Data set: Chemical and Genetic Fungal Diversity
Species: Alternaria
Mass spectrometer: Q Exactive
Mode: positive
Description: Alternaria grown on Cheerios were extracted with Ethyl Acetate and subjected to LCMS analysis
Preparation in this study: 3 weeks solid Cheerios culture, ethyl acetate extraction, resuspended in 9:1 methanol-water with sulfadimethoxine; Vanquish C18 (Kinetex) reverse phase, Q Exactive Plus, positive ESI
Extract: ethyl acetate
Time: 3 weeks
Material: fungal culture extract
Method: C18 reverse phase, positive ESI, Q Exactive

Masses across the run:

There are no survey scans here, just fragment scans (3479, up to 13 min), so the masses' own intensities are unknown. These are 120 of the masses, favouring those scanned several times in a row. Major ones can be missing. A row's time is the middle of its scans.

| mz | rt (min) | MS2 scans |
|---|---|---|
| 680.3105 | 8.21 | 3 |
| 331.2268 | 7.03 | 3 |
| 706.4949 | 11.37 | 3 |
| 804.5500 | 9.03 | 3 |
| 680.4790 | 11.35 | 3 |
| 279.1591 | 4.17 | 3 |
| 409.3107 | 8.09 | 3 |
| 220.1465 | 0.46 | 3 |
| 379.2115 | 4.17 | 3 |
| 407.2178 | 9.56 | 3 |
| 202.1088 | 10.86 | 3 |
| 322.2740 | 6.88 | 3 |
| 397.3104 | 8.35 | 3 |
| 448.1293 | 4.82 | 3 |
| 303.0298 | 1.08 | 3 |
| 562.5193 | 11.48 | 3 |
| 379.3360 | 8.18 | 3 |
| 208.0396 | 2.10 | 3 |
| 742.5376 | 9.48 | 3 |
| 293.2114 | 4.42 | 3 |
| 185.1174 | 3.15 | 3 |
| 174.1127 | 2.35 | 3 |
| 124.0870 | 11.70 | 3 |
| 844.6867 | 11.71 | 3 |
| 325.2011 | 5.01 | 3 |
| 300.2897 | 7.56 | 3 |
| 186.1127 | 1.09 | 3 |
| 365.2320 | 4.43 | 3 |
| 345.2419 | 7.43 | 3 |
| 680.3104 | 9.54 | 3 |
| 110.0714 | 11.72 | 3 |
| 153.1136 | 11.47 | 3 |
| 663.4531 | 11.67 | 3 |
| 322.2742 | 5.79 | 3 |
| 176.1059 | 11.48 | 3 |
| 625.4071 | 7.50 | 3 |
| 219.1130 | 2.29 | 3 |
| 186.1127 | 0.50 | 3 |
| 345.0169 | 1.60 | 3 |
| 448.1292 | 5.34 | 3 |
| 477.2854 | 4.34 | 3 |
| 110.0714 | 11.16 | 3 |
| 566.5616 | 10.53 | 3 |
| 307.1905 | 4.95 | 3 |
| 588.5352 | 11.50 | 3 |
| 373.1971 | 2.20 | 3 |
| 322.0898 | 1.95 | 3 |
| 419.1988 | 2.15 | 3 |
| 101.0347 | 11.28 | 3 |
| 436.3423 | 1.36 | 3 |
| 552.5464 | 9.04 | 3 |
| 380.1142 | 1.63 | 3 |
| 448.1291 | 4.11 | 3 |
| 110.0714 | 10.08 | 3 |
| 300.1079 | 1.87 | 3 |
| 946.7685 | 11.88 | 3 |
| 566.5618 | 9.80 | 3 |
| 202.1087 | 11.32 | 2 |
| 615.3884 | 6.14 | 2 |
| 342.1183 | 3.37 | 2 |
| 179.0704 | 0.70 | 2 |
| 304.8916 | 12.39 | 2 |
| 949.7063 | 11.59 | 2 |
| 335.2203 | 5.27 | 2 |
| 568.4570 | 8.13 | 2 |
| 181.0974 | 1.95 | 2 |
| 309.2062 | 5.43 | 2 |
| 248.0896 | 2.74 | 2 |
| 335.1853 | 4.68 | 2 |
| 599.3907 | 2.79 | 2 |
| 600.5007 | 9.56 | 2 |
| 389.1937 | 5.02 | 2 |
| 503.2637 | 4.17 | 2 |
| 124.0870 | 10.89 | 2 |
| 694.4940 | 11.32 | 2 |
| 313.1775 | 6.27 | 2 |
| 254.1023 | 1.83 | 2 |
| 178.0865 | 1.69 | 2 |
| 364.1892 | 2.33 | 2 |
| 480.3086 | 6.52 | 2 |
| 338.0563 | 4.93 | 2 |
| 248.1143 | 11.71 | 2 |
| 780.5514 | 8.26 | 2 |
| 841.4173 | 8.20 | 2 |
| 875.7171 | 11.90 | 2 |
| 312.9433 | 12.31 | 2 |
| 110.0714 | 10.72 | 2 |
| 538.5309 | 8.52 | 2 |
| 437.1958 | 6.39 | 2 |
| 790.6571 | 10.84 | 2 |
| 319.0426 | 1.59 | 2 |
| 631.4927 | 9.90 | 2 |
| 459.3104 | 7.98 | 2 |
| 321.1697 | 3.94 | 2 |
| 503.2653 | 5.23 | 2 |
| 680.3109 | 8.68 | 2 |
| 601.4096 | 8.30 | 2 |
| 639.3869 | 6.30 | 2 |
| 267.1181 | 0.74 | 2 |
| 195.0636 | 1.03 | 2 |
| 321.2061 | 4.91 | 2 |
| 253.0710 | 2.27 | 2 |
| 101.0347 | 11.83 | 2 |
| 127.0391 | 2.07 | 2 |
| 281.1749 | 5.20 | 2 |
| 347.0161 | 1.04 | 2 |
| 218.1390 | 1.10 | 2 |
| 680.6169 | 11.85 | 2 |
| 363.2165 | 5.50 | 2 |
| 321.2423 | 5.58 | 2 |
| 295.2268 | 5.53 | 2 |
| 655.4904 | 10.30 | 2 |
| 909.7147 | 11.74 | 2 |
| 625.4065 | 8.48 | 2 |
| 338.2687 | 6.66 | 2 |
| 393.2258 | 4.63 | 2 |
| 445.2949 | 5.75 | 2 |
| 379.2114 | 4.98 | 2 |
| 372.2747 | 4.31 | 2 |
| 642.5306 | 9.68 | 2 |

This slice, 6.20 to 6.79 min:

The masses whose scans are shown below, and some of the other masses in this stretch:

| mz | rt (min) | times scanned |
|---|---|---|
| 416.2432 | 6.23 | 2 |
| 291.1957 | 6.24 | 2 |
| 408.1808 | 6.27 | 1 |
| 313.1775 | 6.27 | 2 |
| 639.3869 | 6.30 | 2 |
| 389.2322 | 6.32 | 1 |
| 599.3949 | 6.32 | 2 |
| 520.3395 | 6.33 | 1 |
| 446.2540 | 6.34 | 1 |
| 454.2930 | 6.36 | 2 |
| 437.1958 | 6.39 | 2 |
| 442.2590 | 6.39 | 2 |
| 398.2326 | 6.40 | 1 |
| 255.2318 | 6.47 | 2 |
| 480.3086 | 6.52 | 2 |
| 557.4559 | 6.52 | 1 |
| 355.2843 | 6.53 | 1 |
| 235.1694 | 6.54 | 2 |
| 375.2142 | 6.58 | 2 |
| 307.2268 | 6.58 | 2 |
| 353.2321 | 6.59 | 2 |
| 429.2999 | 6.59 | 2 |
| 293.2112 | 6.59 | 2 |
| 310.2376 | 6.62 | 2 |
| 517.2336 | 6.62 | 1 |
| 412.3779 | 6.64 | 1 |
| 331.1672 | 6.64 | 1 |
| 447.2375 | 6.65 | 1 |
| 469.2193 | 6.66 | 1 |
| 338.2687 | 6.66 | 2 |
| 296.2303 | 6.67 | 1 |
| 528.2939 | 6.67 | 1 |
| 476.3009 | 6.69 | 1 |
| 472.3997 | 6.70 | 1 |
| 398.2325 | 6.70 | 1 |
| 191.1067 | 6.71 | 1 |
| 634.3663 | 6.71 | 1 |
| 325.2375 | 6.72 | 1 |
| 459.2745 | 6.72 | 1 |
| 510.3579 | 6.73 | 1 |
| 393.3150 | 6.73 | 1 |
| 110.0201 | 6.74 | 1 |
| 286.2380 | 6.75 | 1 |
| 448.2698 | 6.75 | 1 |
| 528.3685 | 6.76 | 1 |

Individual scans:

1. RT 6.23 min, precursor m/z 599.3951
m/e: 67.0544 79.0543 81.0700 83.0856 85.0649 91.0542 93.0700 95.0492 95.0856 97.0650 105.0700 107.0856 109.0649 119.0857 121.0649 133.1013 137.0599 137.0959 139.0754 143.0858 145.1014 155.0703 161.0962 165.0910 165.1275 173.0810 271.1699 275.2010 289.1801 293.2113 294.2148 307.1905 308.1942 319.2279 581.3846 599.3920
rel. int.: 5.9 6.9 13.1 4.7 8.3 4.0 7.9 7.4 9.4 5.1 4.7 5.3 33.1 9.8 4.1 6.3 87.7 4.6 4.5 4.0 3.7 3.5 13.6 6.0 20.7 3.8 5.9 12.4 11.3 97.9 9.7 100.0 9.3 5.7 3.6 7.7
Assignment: Composition C36H55O7+; not identified further. (p = 0.96).
Annotated peaks: m/z 67.0544 C5H7+; m/z 79.0543 C6H7+; m/z 81.0700 C6H9+; m/z 83.0856 C6H11+; m/z 85.0649 C5H9O+; m/z 91.0542 C7H7+; m/z 93.0700 C7H9+; m/z 95.0492 C6H7O+; m/z 95.0856 C7H11+; m/z 97.0650 C6H9O+; m/z 105.0700 C8H9+; m/z 107.0856 C8H11+; m/z 109.0649 C7H9O+; m/z 119.0857 C9H11+; m/z 121.0649 C8H9O+; m/z 133.1013 C10H13+; m/z 137.0599 C8H9O2+; m/z 137.0959 C9H13O+; m/z 139.0754 C8H11O2+; m/z 161.0962 C11H13O+; m/z 165.0910 C10H13O2+; m/z 165.1275 C11H17O+; m/z 271.1699 C18H23O2+; m/z 275.2010 C18H27O2+; m/z 289.1801 C18H25O3+; m/z 293.2113 C18H29O3+; m/z 307.1905 C18H27O4+; m/z 319.2279 C20H31O3+; m/z 599.3920 C36H55O7+ (precursor)

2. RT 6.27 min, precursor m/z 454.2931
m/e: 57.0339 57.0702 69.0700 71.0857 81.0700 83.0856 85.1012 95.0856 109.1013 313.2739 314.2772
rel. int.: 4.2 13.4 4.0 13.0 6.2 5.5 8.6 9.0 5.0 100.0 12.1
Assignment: Fragments are those of a lysophosphatidylethanolamine. Mass fits LPE 16:0, C21H44NO7P, as [M+H]+. The spectrum gives chain length, not branching or attachment site.
Annotated peaks: m/z 57.0339 C3H5O+; m/z 57.0702 C4H9+; m/z 71.0857 C5H11+; m/z 81.0700 C6H9+; m/z 83.0856 C6H11+; m/z 85.1012 C6H13+; m/z 95.0856 C7H11+; m/z 109.1013 C8H13+; m/z 313.2739 C19H37O3+

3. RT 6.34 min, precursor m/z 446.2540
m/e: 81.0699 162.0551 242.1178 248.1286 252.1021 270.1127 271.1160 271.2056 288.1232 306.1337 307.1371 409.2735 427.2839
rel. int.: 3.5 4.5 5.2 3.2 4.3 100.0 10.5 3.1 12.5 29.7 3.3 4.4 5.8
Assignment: Composition C25H36NO6+; not identified further. (p = 0.93).
Annotated peaks: m/z 162.0551 C9H8NO2+; m/z 242.1178 C15H16NO2+; m/z 270.1127 C16H16NO3+; m/z 288.1232 C16H18NO4+; m/z 306.1337 C16H20NO5+

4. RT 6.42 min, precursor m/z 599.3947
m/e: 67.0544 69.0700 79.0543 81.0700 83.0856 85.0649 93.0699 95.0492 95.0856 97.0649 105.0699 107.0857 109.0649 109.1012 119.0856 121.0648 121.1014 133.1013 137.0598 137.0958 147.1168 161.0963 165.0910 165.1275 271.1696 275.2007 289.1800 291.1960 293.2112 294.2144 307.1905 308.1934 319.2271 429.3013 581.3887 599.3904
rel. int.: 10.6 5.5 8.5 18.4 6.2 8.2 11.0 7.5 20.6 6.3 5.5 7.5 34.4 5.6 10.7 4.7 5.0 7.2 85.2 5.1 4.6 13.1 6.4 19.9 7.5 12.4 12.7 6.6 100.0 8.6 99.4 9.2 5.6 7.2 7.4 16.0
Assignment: Composition C36H55O7+; not identified further. (p = 0.96).
Annotated peaks: m/z 67.0544 C5H7+; m/z 69.0700 C5H9+; m/z 79.0543 C6H7+; m/z 81.0700 C6H9+; m/z 83.0856 C6H11+; m/z 85.0649 C5H9O+; m/z 93.0699 C7H9+; m/z 95.0492 C6H7O+; m/z 95.0856 C7H11+; m/z 97.0649 C6H9O+; m/z 105.0699 C8H9+; m/z 107.0857 C8H11+; m/z 109.0649 C7H9O+; m/z 109.1012 C8H13+; m/z 119.0856 C9H11+; m/z 121.0648 C8H9O+; m/z 133.1013 C10H13+; m/z 137.0598 C8H9O2+; m/z 137.0958 C9H13O+; m/z 147.1168 C11H15+; m/z 161.0963 C11H13O+; m/z 165.0910 C10H13O2+; m/z 165.1275 C11H17O+; m/z 271.1696 C18H23O2+; m/z 275.2007 C18H27O2+; m/z 289.1800 C18H25O3+; m/z 291.1960 C18H27O3+; m/z 293.2112 C18H29O3+; m/z 307.1905 C18H27O4+; m/z 319.2271 C20H31O3+; m/z 429.3013 C27H41O4+; m/z 599.3904 C36H55O7+ (precursor)

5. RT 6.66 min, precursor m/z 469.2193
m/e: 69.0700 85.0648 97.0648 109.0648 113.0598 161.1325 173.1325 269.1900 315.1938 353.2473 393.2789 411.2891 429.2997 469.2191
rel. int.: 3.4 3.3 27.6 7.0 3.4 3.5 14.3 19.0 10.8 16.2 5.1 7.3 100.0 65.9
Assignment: Composition C25H34NaO7+; not identified further. This ion alone may not settle the call.

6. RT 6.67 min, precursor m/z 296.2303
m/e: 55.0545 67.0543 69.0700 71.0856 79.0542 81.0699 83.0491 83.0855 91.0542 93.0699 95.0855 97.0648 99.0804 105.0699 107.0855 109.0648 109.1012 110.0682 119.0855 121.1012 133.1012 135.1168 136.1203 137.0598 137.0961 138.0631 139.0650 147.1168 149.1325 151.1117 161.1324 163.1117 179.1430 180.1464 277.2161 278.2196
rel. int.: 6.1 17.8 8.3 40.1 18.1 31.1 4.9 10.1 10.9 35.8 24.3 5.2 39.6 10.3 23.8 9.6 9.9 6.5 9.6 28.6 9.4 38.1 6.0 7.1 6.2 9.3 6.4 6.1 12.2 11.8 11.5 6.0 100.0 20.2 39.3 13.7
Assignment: Ion C18H31O3+, likely [M+H]+ of C18H30O3; structure open. What was isolated is the M+1 isotope of that ion. (p = 0.77)

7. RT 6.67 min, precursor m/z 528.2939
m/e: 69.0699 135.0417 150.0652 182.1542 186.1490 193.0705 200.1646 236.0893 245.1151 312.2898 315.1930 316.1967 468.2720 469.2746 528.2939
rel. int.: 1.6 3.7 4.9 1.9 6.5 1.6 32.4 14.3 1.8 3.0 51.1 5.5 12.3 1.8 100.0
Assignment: Ion C28H43NNaO7+, likely [M+Na]+ of C28H43NO7; structure open. (p = 0.98).
Candidates for C28H43NO7 [M+Na]+, with the chance of each: 0.13 CC(=O)OC(C)C=CC(=O)NC1CC(C)C(CC=C(C)C=CC2OC(C)(C)CC3(CO3)C2O)OC1C; 0.87 something else
Annotated peaks: m/z 135.0417 C6H8NaO2+; m/z 186.1490 C10H20NO2+; m/z 200.1646 C11H22NO2+; m/z 236.0893 C10H15NNaO4+; m/z 312.2898 C19H38NO2+; m/z 315.1930 C18H28NaO3+; m/z 468.2720 C26H39NNaO5+; m/z 528.2939 C28H43NNaO7+ (precursor)

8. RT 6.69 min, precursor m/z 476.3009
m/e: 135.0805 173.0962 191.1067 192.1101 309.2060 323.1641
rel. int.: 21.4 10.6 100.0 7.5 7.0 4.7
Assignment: [M+NH4]+ of C27H38O6, probably CCCCOCCOCC(O)COc1ccc(C(C)(C)c2ccc(OCC3CO3)cc2)cc1. (p = 0.78). Likely class: Benzene and substituted derivatives.
Candidates for C27H38O6 [M+NH4]+, with the chance of each: 0.78 CCCCOCCOCC(O)COc1ccc(C(C)(C)c2ccc(OCC3CO3)cc2)cc1; 0.22 something else
Annotated peaks: m/z 135.0805 C9H11O+; m/z 173.0962 C12H13O+; m/z 191.1067 C12H15O2+ (*C(C)(C)c1ccc(OCC2CO2)cc1); m/z 309.2060 C18H29O4+ (*C(C)(C)c1ccc(OCC(O)COCCOCCCC)cc1)

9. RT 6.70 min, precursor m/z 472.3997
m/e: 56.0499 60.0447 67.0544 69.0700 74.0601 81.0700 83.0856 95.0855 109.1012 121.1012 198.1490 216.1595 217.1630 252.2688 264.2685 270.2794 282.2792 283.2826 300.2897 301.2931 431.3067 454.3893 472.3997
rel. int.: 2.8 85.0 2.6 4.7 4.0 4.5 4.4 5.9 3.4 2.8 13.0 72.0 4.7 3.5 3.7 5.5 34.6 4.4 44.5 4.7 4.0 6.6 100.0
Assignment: A weak lead: Cer 27:1;O4, C27H53NO5, [M+H]+. (p = 0.68).
Annotated peaks: m/z 60.0447 C2H6NO+; m/z 69.0700 C5H9+; m/z 74.0601 C3H8NO+; m/z 81.0700 C6H9+; m/z 83.0856 C6H11+; m/z 95.0855 C7H11+; m/z 198.1490 C11H20NO2+; m/z 216.1595 C11H22NO3+; m/z 252.2688 C17H34N+; m/z 264.2685 C18H34N+; m/z 270.2794 C17H36NO+; m/z 282.2792 C18H36NO+; m/z 300.2897 C18H38NO2+; m/z 454.3893 C27H52NO4+; m/z 472.3997 C27H54NO5+ (precursor)

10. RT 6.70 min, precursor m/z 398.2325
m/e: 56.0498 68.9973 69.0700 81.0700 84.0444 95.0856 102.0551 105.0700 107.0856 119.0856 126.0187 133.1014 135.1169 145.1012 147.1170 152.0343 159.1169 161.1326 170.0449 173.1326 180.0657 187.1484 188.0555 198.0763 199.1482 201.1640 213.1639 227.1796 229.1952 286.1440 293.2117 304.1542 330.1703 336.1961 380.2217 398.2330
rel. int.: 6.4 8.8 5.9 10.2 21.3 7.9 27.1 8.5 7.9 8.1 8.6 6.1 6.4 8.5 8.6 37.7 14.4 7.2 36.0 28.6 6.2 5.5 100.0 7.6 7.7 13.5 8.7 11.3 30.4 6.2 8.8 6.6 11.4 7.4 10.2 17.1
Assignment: Ion C24H32NO4+, likely [M+H]+ of C24H31NO4; structure open. (p = 0.94). Likely class: Pyrrolines.
Candidates for C24H31NO4 [M+H]+, with the chance of each: 0.15 Altercrasin E, CC=CC1C=C2C=CC3CC(C)CCC3C2(C)C(=O)C12C(=O)NC(C(C)O)C2=O; 0.10 CC=CC=CC1C=CC2CC(C)C=CC2C1(C)C(O)=C1C(=O)NC(C(C)O)C1=O (in silico); 0.75 something else
Annotated peaks: m/z 56.0498 C3H6N+; m/z 68.9973 C3HO2+; m/z 69.0700 C5H9+; m/z 81.0700 C6H9+; m/z 84.0444 C4H6NO+; m/z 95.0856 C7H11+; m/z 102.0551 C4H8NO2+; m/z 105.0700 C8H9+; m/z 107.0856 C8H11+; m/z 119.0856 C9H11+; m/z 126.0187 C5H4NO3+; m/z 133.1014 C10H13+; m/z 135.1169 C10H15+; m/z 145.1012 C11H13+; m/z 147.1170 C11H15+; m/z 152.0343 C7H6NO3+; m/z 159.1169 C12H15+; m/z 161.1326 C12H17+; m/z 170.0449 C7H8NO4+; m/z 173.1326 C13H17+; m/z 180.0657 C9H10NO3+; m/z 187.1484 C14H19+; m/z 198.0763 C9H12NO4+; m/z 199.1482 C15H19+; m/z 201.1640 C15H21+; m/z 213.1639 C16H21+; m/z 227.1796 C17H23+; m/z 229.1952 C17H25+; m/z 286.1440 C17H20NO3+; m/z 293.2117 C18H29O3+; m/z 304.1542 C17H22NO4+; m/z 330.1703 C19H24NO4+; m/z 336.1961 C22H26NO2+; m/z 380.2217 C24H30NO3+; m/z 398.2330 C24H32NO4+ (precursor)

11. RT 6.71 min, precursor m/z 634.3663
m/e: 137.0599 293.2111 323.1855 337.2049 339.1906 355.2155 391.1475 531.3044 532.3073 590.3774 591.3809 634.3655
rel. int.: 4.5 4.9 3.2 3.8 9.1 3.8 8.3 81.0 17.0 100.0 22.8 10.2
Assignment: Tentative composition C31H53N3NaO9+. This ion alone may not settle the call. (p = 0.68).
Annotated peaks: m/z 137.0599 C8H9O2+; m/z 293.2111 C18H29O3+; m/z 339.1906 C17H27N2O5+; m/z 391.1475 C17H24N2NaO7+; m/z 531.3044 C27H44N2NaO7+; m/z 590.3774 C30H53N3NaO7+; m/z 634.3655 C31H53N3NaO9+ (precursor)

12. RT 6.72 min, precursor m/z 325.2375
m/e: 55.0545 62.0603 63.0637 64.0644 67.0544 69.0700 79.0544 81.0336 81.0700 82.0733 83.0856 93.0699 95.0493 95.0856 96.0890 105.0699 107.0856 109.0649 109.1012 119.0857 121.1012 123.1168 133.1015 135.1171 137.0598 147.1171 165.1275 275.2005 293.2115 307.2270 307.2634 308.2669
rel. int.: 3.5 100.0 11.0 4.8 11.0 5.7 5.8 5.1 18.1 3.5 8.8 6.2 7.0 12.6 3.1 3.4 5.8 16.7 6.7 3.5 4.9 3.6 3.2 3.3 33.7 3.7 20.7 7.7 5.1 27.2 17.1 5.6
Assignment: Ion C19H33O4+, likely [M+H]+ of C19H32O4; structure open. (p = 0.92).
Annotated peaks: m/z 67.0544 C5H7+; m/z 69.0700 C5H9+; m/z 79.0544 C6H7+; m/z 81.0336 C5H5O+; m/z 81.0700 C6H9+; m/z 83.0856 C6H11+; m/z 93.0699 C7H9+; m/z 95.0493 C6H7O+; m/z 95.0856 C7H11+; m/z 107.0856 C8H11+; m/z 109.0649 C7H9O+; m/z 109.1012 C8H13+; m/z 137.0598 C8H9O2+; m/z 165.1275 C11H17O+; m/z 275.2005 C18H27O2+; m/z 293.2115 C18H29O3+; m/z 307.2270 C19H31O3+

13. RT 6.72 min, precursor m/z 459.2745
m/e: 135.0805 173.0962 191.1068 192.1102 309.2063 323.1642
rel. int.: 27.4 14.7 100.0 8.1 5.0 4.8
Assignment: Elutes with scan 8, and the two masses fit one molecule, C27H38O6, as [M+NH4]+ there and [M+H]+ here. [M+H]+ of C27H38O6, probably CCCCOCCOCC(O)COc1ccc(C(C)(C)c2ccc(OCC3CO3)cc2)cc1. (p = 0.71). Likely class: Benzene and substituted derivatives.
Candidates for C27H38O6 [M+H]+, with the chance of each: 0.71 CCCCOCCOCC(O)COc1ccc(C(C)(C)c2ccc(OCC3CO3)cc2)cc1; 0.29 something else
Annotated peaks: m/z 135.0805 C9H11O+; m/z 173.0962 C12H13O+; m/z 191.1068 C12H15O2+ (*C(C)(C)c1ccc(OCC2CO2)cc1); m/z 309.2063 C18H29O4+ (*C(C)(C)c1ccc(OCC(O)COCCOCCCC)cc1)

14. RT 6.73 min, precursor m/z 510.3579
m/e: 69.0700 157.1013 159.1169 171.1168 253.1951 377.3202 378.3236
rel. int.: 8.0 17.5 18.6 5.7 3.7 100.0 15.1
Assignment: Tentative composition C32H48NO4+. (p = 0.88).
Annotated peaks: m/z 69.0700 C5H9+; m/z 157.1013 C12H13+; m/z 159.1169 C12H15+; m/z 171.1168 C13H15+; m/z 377.3202 C28H41+

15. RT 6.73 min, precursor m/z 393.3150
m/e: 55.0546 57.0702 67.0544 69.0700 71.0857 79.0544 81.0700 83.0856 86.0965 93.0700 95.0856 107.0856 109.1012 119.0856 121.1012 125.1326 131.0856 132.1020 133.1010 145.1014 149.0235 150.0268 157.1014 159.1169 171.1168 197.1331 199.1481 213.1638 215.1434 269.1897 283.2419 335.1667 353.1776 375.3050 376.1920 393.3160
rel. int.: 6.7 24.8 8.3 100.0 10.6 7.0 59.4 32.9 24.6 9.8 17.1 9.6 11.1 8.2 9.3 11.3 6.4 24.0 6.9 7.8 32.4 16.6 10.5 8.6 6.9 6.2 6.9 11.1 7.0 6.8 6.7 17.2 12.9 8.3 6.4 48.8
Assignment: Fragments with one fitting formula: 171.1168 C13H15+, 159.1169 C12H15+, 157.1014 C12H13+, 145.1014 C11H13+, 133.1010 C10H13+, 132.1020 C6H14NO2+, 131.0856 C10H11+, 125.1326 C9H17+, 119.0856 C9H11+, 109.1012 C8H13+, 107.0856 C8H11+, 95.0856 C7H11+, 93.0700 C7H9+, 86.0965 C5H12N+, 83.0856 C6H11+, 81.0700 C6H9+, 79.0544 C6H7+, 71.0857 C5H11+, 69.0700 C5H9+, 67.0544 C5H7+, 57.0702 C4H9+, 55.0546 C4H7+. Possible markers: 86.0965 (leucine or isoleucine immonium). No confident formula. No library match.

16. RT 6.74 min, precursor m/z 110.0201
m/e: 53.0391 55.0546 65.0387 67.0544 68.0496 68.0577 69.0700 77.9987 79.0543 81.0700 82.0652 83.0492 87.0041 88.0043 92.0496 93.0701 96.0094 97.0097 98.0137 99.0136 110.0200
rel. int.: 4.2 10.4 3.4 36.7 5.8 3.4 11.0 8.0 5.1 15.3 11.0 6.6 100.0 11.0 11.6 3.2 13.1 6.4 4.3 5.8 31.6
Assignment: No confident formula. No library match.

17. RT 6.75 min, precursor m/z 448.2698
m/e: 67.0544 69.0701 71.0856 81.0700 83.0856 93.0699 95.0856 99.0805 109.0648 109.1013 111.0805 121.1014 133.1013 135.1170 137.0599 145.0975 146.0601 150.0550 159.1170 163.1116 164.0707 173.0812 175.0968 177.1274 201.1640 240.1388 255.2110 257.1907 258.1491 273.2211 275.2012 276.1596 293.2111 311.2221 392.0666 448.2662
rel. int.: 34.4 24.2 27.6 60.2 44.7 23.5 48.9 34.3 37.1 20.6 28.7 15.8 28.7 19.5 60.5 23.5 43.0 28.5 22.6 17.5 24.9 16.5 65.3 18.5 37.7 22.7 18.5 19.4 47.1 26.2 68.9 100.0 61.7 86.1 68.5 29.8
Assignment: Tentative composition C25H38NO6+. (p = 0.77).
Annotated peaks: m/z 67.0544 C5H7+; m/z 69.0701 C5H9+; m/z 71.0856 C5H11+; m/z 81.0700 C6H9+; m/z 83.0856 C6H11+; m/z 93.0699 C7H9+; m/z 95.0856 C7H11+; m/z 99.0805 C6H11O+; m/z 109.0648 C7H9O+; m/z 109.1013 C8H13+; m/z 111.0805 C7H11O+; m/z 133.1013 C10H13+; m/z 135.1170 C10H15+; m/z 137.0599 C8H9O2+; m/z 146.0601 C9H8NO+; m/z 150.0550 C8H8NO2+; m/z 159.1170 C12H15+; m/z 163.1116 C11H15O+; m/z 164.0707 C9H10NO2+; m/z 173.0812 C8H13O4+; m/z 175.0968 C8H15O4+; m/z 177.1274 C12H17O+; m/z 201.1640 C15H21+; m/z 240.1388 C16H18NO+; m/z 255.2110 C19H27+; m/z 257.1907 C18H25O+; m/z 258.1491 C16H20NO2+; m/z 273.2211 C19H29O+; m/z 275.2012 C18H27O2+; m/z 276.1596 C16H22NO3+; m/z 293.2111 C18H29O3+; m/z 311.2221 C18H31O4+; m/z 448.2662 C25H38NO6+ (precursor)

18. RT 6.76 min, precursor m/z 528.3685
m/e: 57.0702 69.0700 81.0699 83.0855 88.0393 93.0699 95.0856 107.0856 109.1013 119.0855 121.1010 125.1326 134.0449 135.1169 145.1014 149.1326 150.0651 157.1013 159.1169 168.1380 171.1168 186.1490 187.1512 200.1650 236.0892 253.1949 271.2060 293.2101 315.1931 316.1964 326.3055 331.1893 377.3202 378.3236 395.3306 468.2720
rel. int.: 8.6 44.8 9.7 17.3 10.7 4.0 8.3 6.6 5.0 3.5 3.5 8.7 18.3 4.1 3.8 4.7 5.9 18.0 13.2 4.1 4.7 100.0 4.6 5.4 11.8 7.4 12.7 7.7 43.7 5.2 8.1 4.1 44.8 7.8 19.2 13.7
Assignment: Tentative composition C32H50NO5+. This ion alone may not settle the call. (p = 0.61).
Annotated peaks: m/z 57.0702 C4H9+; m/z 69.0700 C5H9+; m/z 81.0699 C6H9+; m/z 83.0855 C6H11+; m/z 88.0393 C3H6NO2+; m/z 93.0699 C7H9+; m/z 95.0856 C7H11+; m/z 107.0856 C8H11+; m/z 109.1013 C8H13+; m/z 125.1326 C9H17+; m/z 134.0449 C4H8NO4+; m/z 135.1169 C10H15+; m/z 149.1326 C11H17+; m/z 157.1013 C12H13+; m/z 159.1169 C12H15+; m/z 168.1380 C10H18NO+; m/z 171.1168 C13H15+; m/z 186.1490 C10H20NO2+; m/z 200.1650 C11H22NO2+; m/z 253.1949 C19H25+; m/z 271.2060 C19H27O+; m/z 326.3055 C20H40NO2+; m/z 377.3202 C28H41+; m/z 395.3306 C28H43O+

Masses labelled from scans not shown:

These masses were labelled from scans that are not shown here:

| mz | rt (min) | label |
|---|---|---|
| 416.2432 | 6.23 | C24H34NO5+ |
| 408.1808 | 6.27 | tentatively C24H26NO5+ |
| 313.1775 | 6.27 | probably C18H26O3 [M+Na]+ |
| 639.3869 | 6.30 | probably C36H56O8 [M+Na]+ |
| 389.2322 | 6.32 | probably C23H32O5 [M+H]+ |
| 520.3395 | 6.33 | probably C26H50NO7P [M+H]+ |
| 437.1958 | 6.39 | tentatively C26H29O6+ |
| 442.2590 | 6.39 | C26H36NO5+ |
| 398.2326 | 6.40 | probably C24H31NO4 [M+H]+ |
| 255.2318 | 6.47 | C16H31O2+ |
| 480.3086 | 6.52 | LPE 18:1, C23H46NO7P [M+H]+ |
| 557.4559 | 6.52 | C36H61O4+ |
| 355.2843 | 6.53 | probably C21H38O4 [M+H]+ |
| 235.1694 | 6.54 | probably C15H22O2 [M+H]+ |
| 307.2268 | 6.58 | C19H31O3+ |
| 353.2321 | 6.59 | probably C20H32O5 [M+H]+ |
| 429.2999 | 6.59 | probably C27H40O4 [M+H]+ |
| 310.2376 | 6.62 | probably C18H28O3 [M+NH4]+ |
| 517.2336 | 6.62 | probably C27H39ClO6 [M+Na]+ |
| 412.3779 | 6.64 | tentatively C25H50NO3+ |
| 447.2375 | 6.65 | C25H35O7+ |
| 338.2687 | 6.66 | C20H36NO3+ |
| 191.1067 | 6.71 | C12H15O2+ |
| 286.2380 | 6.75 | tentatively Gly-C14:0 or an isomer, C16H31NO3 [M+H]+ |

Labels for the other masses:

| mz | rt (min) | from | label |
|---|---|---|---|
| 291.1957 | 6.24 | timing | probably [M+H]+ of the molecule that gives 313.1775 (C18H26O3) |
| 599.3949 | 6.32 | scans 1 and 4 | C36H55O7+ |
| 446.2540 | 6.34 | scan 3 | C25H36NO6+ |
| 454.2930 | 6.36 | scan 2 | LPE 16:0, C21H44NO7P [M+H]+ |
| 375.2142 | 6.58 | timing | probably [M+Na]+ of the molecule that gives 353.2321 (C20H32O5) |
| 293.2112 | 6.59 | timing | probably [M+H]+ of the molecule that gives 310.2376 (C18H28O3) |
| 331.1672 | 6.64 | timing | probably [M+K]+ of the molecule that gives 310.2376 (C18H28O3) |
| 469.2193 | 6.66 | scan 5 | probably C25H34NaO7+ |
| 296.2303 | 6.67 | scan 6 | perhaps an isotope peak of C18H31O3+ |
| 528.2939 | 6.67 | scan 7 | probably C28H43NO7 [M+Na]+ |
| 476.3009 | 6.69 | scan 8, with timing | probably [M+NH4]+ of the molecule that gives 459.2745 (C27H38O6), usually a lab contaminant |
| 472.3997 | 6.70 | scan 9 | tentatively Cer 27:1;O4, C27H53NO5 [M+H]+ |
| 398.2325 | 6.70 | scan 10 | probably C24H31NO4 [M+H]+ |
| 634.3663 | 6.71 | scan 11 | tentatively C31H53N3NaO9+ |
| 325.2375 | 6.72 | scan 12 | probably C19H32O4 [M+H]+ |
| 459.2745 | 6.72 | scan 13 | likely CCCCOCCOCC(O)COc1ccc(C(C)(C)c2ccc(OCC3CO3)cc2)cc1, C27H38O6 [M+H]+, usually a lab contaminant |
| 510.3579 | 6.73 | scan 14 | tentatively C32H48NO4+ |
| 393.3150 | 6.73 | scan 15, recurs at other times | unlabelled (perhaps background, or a peak's tail) |
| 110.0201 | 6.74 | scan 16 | unlabelled |
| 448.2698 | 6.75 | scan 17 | tentatively C25H38NO6+ |
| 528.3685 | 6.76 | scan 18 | tentatively C32H50NO5+ |

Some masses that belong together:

- At 6.27 min, 2 masses probably come from one molecule, C18H26O3: 313.1775 [M+Na]+ and 291.1957 [M+H]+.
- At 6.59 min, 2 masses probably come from one molecule, C20H32O5: 353.2321 [M+H]+ and 375.2142 [M+Na]+.
- At 6.62 min, 3 masses probably come from one molecule, C18H28O3: 310.2376 [M+NH4]+, 293.2112 [M+H]+ and 331.1672 [M+K]+.
- At 6.72 min, 2 masses probably come from one molecule, likely CCCCOCCOCC(O)COc1ccc(C(C)(C)c2ccc(OCC3CO3)cc2)cc1 (C27H38O6), usually a lab contaminant: 459.2745 [M+H]+ and 476.3009 [M+NH4]+.